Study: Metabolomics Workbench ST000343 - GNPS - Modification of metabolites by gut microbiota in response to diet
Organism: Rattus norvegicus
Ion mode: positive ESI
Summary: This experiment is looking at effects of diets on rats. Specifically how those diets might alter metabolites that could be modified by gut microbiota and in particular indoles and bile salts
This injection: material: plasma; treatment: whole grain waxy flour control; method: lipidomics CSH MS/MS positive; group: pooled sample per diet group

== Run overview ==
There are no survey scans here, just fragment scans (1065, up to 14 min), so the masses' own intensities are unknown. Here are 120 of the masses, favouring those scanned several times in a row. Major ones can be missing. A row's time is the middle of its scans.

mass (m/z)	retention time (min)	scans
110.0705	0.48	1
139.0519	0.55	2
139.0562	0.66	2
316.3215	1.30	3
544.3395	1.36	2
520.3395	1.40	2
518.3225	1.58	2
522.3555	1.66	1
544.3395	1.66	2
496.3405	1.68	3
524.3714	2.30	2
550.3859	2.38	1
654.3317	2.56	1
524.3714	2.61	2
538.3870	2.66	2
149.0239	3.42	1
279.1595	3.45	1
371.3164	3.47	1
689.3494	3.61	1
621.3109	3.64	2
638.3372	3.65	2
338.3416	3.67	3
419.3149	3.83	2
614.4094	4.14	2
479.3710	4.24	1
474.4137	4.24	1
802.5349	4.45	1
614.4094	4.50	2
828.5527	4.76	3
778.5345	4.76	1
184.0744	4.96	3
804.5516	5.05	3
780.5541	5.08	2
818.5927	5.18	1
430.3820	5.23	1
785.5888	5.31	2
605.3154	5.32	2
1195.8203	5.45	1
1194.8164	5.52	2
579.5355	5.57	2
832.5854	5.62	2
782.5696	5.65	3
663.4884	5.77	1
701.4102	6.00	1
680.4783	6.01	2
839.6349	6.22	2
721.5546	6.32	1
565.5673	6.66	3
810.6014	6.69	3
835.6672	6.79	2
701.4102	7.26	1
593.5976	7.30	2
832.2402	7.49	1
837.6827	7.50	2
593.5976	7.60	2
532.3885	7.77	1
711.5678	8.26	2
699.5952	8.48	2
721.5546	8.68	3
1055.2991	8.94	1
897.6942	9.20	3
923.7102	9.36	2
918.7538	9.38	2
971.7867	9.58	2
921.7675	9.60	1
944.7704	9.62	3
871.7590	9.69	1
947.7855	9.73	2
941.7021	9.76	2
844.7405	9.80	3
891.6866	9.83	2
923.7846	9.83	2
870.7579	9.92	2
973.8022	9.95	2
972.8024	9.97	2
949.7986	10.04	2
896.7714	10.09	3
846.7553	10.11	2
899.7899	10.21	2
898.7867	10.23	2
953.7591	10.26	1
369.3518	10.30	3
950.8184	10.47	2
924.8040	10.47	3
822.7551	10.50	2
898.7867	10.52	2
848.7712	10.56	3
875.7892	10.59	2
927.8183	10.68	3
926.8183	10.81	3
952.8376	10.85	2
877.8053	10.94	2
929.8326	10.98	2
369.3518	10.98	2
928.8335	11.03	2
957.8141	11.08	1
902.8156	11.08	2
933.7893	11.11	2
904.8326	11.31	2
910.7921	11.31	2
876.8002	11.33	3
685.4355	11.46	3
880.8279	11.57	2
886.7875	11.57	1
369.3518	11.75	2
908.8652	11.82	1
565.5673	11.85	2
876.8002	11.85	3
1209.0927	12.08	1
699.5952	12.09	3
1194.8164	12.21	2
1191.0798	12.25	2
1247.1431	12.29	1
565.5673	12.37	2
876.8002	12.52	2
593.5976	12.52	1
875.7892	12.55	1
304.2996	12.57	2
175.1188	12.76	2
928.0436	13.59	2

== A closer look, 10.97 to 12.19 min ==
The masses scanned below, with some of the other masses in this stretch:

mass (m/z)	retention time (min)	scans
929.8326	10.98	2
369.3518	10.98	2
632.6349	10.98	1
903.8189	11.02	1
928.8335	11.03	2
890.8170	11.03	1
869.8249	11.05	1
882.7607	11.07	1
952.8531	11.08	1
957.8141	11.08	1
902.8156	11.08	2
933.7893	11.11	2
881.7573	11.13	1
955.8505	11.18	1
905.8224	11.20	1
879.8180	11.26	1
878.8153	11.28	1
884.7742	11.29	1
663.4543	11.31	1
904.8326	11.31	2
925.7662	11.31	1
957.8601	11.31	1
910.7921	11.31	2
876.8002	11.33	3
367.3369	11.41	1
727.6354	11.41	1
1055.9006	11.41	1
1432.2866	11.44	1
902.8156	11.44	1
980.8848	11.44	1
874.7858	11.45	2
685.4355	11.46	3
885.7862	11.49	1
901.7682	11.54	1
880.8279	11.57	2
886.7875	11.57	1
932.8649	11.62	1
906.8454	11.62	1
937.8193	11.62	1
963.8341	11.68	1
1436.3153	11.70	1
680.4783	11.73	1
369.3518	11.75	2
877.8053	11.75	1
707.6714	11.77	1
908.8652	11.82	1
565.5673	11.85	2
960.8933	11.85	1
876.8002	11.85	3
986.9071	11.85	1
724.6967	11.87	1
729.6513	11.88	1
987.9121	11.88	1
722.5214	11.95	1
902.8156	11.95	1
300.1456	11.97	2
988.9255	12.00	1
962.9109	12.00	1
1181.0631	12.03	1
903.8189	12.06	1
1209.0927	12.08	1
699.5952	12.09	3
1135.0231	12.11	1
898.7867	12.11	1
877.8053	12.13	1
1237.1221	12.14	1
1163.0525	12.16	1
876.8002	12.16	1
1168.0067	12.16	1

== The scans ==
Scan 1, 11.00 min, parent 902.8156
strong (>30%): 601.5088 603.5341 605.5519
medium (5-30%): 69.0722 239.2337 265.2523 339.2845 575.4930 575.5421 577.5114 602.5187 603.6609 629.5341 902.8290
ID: Level 3: TG 54:3 | C57H104O6 | [M+NH4]+. Sum composition; the individual chains are not resolved.
Fragment ions: 603.5341 C39H71O4+; 265.2523 C18H33O+

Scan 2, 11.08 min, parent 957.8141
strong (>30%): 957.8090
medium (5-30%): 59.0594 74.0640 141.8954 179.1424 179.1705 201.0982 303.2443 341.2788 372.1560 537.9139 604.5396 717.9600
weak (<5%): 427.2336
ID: Best ion formula, uncertain: C60H109O8+.

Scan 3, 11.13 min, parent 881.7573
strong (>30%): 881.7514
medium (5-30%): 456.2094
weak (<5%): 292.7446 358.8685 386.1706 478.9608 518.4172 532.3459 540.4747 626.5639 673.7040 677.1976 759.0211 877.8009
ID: Best ion formula, uncertain: C55H102NaO6+. This ion alone may not settle the call.

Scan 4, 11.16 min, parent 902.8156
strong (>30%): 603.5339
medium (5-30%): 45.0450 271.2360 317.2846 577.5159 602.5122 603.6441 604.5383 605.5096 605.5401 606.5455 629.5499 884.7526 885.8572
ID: [M+NH4]+ of TG 54:3, C57H104O6 (rule-based lipid annotation).
Fragment ions: 629.5499 C41H73O4+; 606.5455 C38H72NO4+; 603.6441 C42H83O+; 603.5339 C39H71O4+; 602.5122 C38H68NO4+; 577.5159 C37H69O4+

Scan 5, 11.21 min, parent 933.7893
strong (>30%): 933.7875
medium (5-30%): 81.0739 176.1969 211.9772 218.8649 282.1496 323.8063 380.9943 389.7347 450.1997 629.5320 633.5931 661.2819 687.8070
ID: Best ion formula, uncertain: C59H106NaO6+. This ion alone may not settle the call.

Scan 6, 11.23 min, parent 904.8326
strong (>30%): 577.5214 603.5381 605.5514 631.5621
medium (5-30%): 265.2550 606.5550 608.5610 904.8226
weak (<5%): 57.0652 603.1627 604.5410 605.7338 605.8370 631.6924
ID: Level 3: TG 54:2 | C57H106O6 | [M+NH4]+.
Fragment ions: 904.8226 precursor; 631.5621 C41H75O4+; 608.5610 C38H74NO4+

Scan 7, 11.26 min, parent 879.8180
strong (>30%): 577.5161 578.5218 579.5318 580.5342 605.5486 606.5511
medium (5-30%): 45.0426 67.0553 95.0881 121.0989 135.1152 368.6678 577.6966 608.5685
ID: Best ion formula, uncertain: C55H108NO6+. The selected precursor is its M+1 isotope peak. Confidence 0.87.

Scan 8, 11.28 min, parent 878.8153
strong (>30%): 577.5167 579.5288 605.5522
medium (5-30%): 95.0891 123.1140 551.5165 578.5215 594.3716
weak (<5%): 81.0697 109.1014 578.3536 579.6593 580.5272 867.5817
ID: Ion formula C55H108NO6+; adduct and structure open. A better scan would help confirm this.

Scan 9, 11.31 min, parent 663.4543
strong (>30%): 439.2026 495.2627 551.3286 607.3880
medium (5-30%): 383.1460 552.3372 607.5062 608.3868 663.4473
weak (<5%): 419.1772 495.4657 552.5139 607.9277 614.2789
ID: [M+H]+ of C42H63O4P; probably Tris(2,4-di-tert-butylphenyl)phosphate, CC(C)(C)c1ccc(OP(=O)(Oc2ccc(C(C)(C)C)cc2C(C)(C)C)Oc2ccc(C(C)(C)C)cc2C(C)(C)C)c(C(C)(C)C)c1 or a near isomer. Confidence 0.71. Class: Organic phosphoric acids and derivatives.
Possible structures for C42H63O4P [M+H]+ (probability): Tris(2,4-di-tert-butylphenyl)phosphate, CC(C)(C)c1ccc(OP(=O)(Oc2ccc(C(C)(C)C)cc2C(C)(C)C)Oc2ccc(C(C)(C)C)cc2C(C)(C)C)c(C(C)(C)C)c1 40%; none of these 60%
Fragment ions: 663.4473 precursor; 607.3880 C38H56O4P+ (C4H8 lost); 551.3286 C34H48O4P+; 495.2627 C30H40O4P+; 439.2026 C26H32O4P+

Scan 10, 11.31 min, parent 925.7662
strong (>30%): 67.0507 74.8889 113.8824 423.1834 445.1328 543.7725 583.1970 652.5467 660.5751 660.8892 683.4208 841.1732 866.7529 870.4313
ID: Best ion formula, uncertain: C57H106KO6+. This ion alone may not settle the call.

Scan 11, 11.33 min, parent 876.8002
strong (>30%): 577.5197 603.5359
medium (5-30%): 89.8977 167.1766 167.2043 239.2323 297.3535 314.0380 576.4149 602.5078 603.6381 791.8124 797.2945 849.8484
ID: triacylglycerol; TG 52:2; C55H102O6; [M+NH4]+.

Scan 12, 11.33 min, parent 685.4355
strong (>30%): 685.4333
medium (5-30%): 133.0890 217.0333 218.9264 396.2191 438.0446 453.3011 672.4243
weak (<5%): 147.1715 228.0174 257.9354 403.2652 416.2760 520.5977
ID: Ion formula C42H63NaO4P+; adduct and structure open. This ion alone may not settle the call.

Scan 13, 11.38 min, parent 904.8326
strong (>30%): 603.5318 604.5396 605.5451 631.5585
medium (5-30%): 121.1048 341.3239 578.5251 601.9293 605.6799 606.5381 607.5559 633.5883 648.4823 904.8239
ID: Level 3: TG 54:2 | C57H106O6 | [M+NH4]+.
Fragment ions: 904.8239 precursor; 604.5396 C39H72O4+•; 603.5318 C39H71O4+

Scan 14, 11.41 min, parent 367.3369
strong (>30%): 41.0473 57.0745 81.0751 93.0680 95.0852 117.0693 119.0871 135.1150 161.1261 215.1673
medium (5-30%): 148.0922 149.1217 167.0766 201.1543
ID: Best ion formula, uncertain: C27H43+. A better scan would help confirm this. Much of the strong signal is not assigned to this ion.

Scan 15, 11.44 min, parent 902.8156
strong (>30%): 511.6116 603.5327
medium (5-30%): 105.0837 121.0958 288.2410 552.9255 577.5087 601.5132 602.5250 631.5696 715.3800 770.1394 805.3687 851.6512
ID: Lipid: TG 54:3 (C57H104O6, [M+NH4]+).
Fragment ions: 603.5327 C39H71O4+; 602.5250 C39H70O4+•

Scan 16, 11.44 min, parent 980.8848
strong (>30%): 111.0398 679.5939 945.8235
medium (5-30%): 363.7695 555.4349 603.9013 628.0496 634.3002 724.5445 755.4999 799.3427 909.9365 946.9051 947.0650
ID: C60H118NO8+; most likely C60H114O8 as [M+NH4]+. No structure assigned. Much of the strong signal is not assigned to this ion.

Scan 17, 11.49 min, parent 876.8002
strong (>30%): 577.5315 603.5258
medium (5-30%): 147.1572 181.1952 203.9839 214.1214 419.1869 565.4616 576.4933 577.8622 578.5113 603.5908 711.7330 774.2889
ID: Best ion formula, uncertain: C55H106NO6+.

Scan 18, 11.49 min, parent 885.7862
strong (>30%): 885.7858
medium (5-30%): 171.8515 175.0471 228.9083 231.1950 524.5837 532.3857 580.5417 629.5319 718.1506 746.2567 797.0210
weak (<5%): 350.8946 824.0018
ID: Best ion formula, uncertain: C55H106NaO6+. This ion alone may not settle the call.

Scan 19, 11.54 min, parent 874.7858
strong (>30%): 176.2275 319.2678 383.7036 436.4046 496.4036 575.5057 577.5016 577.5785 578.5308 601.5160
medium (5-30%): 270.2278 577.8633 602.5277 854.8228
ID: Ion formula C55H104NO6+; adduct and structure open.

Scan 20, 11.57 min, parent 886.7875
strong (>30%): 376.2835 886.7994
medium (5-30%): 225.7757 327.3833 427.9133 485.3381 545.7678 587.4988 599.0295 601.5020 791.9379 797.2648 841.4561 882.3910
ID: Best ion formula, uncertain: C56H104NO6+.

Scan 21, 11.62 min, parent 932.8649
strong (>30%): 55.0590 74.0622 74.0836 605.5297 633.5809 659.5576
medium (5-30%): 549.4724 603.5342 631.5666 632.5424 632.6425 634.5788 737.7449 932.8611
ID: Ion formula C59H114NO6+; adduct and structure open. Much of the strong signal is not assigned to this ion.

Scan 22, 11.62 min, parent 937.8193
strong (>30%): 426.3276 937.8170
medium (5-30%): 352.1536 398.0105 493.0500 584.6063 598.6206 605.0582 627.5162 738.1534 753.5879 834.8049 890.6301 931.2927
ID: Ion formula C59H110NaO6+; adduct and structure open. This ion alone may not settle the call.

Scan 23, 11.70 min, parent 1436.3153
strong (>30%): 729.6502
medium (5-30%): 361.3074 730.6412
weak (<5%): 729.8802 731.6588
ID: Best ion formula, uncertain: C98H172NaO4+. This ion alone may not settle the call. Much of the strong signal is not assigned to this ion.

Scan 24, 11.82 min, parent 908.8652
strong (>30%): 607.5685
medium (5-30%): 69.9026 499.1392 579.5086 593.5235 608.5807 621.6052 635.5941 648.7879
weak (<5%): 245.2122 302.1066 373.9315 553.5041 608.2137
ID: Ion formula C57H114NO6+; adduct and structure open.

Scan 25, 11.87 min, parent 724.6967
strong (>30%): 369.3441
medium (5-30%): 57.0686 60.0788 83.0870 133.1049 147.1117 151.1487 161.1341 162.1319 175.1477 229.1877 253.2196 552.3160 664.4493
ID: Ion formula C49H90NO2+; adduct and structure open. Much of the strong signal is not assigned to this ion.

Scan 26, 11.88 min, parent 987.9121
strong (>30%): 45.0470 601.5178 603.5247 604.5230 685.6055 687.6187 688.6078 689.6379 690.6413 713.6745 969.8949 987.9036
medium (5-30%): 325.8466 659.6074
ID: Best ion formula, uncertain: C67H119O4+. Much of the strong signal is not assigned to this ion.

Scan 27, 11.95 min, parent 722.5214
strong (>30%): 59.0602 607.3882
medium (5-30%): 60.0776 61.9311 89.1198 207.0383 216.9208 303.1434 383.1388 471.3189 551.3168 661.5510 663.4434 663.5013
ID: Mass differences fit C3H9N to 663.4434.

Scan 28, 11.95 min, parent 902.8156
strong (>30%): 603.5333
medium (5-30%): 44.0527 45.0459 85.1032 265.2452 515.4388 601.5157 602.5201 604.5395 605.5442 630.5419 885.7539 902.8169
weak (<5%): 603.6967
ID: Lipid: TG 54:3 (C57H104O6, [M+NH4]+).
Fragment ions: 902.8169 precursor; 630.5419 C40H72NO4+; 603.5333 C39H71O4+; 601.5157 C39H69O4+

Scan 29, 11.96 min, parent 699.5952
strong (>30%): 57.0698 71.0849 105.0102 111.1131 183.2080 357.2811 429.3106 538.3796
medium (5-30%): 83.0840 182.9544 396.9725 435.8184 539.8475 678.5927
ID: Unassigned.

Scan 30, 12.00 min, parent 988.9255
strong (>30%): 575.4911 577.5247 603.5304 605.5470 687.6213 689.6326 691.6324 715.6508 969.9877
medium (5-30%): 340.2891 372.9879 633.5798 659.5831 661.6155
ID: Ion formula C63H122NO6+; adduct and structure open.

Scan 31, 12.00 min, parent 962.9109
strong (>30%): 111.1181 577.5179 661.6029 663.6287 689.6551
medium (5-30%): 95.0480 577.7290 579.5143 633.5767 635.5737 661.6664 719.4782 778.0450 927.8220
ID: Lipid: TG 58:1 (C61H116O6, [M+NH4]+). Sum composition; the individual chains are not resolved.
Fragment ions: 663.6287 C43H83O4+; 577.5179 C37H69O4+; 95.0480 C6H7O+

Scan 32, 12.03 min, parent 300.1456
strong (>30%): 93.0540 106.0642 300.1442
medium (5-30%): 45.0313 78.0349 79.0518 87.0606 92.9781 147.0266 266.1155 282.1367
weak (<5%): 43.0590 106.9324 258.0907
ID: Formula candidates: C14H22NO6+ 0.41.

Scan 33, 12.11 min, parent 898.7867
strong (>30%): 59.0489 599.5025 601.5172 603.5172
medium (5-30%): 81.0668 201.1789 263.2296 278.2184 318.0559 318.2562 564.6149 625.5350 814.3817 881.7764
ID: Lipid: TG 54:5 (C57H100O6, [M+NH4]+).
Fragment ions: 601.5172 C39H69O4+; 599.5025 C39H67O4+; 59.0489 C3H7O+

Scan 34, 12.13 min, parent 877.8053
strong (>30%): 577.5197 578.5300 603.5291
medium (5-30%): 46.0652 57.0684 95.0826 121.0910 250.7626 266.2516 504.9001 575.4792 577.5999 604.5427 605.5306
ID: Ion formula C55H106NO6+; adduct and structure open. The selected precursor is its M+1 isotope peak.

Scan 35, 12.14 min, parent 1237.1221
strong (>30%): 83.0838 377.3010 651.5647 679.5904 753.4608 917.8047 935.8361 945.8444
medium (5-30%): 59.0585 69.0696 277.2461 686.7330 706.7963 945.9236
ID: Unassigned.

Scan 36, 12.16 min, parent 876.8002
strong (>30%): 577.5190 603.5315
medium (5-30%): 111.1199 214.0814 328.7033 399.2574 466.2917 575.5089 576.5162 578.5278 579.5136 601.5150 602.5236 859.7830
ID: Ion formula C55H106NO6+; adduct and structure open. Confidence 0.92. Class: Glycerolipids.
Fragment ions: 603.5315 C39H71O4+; 602.5236 C39H70O4+•; 577.5190 C37H69O4+; 576.5162 C33H70NO6+

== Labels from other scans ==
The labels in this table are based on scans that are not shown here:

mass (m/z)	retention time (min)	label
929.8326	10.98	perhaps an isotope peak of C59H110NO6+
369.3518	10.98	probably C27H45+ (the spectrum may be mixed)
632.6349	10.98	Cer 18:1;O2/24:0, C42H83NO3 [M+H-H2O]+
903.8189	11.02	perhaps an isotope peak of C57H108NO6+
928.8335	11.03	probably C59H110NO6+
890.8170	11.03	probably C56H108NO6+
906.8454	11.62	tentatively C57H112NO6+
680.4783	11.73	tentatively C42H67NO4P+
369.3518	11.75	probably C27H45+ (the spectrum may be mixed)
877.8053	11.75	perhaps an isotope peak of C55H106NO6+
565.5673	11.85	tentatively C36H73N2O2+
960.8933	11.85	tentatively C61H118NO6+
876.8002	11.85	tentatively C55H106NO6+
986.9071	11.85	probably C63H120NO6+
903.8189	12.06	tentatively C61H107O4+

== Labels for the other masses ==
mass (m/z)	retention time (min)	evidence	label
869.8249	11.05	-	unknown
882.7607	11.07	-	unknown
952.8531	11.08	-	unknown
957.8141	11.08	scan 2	tentatively C60H109O8+
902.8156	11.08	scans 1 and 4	TG 54:3, C57H104O6 [M+NH4]+
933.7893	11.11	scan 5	tentatively C59H106NaO6+
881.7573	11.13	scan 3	tentatively C55H102NaO6+
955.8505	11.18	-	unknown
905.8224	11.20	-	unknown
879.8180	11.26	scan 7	perhaps an isotope peak of C55H108NO6+
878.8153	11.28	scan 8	probably C55H108NO6+
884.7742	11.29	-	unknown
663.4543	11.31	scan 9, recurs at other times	likely Tris(2,4-di-tert-butylphenyl)phosphate or an isomer, C42H63O4P [M+H]+, usually a lab contaminant (perhaps background, or a peak's tail)
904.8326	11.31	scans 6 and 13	TG 54:2, C57H106O6 [M+NH4]+
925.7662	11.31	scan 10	tentatively C57H106KO6+
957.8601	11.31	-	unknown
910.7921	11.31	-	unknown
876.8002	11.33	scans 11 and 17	TG 52:2, C55H102O6 [M+NH4]+
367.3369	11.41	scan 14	tentatively C27H43+ (the spectrum may be mixed)
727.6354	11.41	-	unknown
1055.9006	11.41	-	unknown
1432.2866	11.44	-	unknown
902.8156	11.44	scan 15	TG 54:3, C57H104O6 [M+NH4]+
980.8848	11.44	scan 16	probably C60H114O8 [M+NH4]+ (the spectrum may be mixed)
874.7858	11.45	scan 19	probably C55H104NO6+
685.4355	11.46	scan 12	probably C42H63NaO4P+
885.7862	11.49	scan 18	tentatively C55H106NaO6+
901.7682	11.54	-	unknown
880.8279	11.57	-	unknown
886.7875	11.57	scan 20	tentatively C56H104NO6+
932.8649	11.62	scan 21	probably C59H114NO6+ (the spectrum may be mixed)
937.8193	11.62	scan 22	probably C59H110NaO6+
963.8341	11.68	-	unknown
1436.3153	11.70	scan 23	tentatively C98H172NaO4+ (the spectrum may be mixed)
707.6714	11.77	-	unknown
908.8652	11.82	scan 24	probably C57H114NO6+
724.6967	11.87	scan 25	probably C49H90NO2+ (the spectrum may be mixed)
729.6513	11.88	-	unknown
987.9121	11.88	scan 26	tentatively C67H119O4+ (the spectrum may be mixed)
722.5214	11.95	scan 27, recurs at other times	unknown (perhaps background, or a peak's tail)
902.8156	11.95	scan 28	TG 54:3, C57H104O6 [M+NH4]+
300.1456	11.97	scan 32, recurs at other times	unknown (perhaps background, or a peak's tail)
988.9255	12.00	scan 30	probably C63H122NO6+
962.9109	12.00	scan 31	TG 58:1, C61H116O6 [M+NH4]+
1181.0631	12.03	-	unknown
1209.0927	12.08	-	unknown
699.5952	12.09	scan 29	unknown
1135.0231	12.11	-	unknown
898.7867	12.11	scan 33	TG 54:5, C57H100O6 [M+NH4]+
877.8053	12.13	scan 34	perhaps an isotope peak of C55H106NO6+
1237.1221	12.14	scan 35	unknown
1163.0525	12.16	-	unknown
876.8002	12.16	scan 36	C55H106NO6+
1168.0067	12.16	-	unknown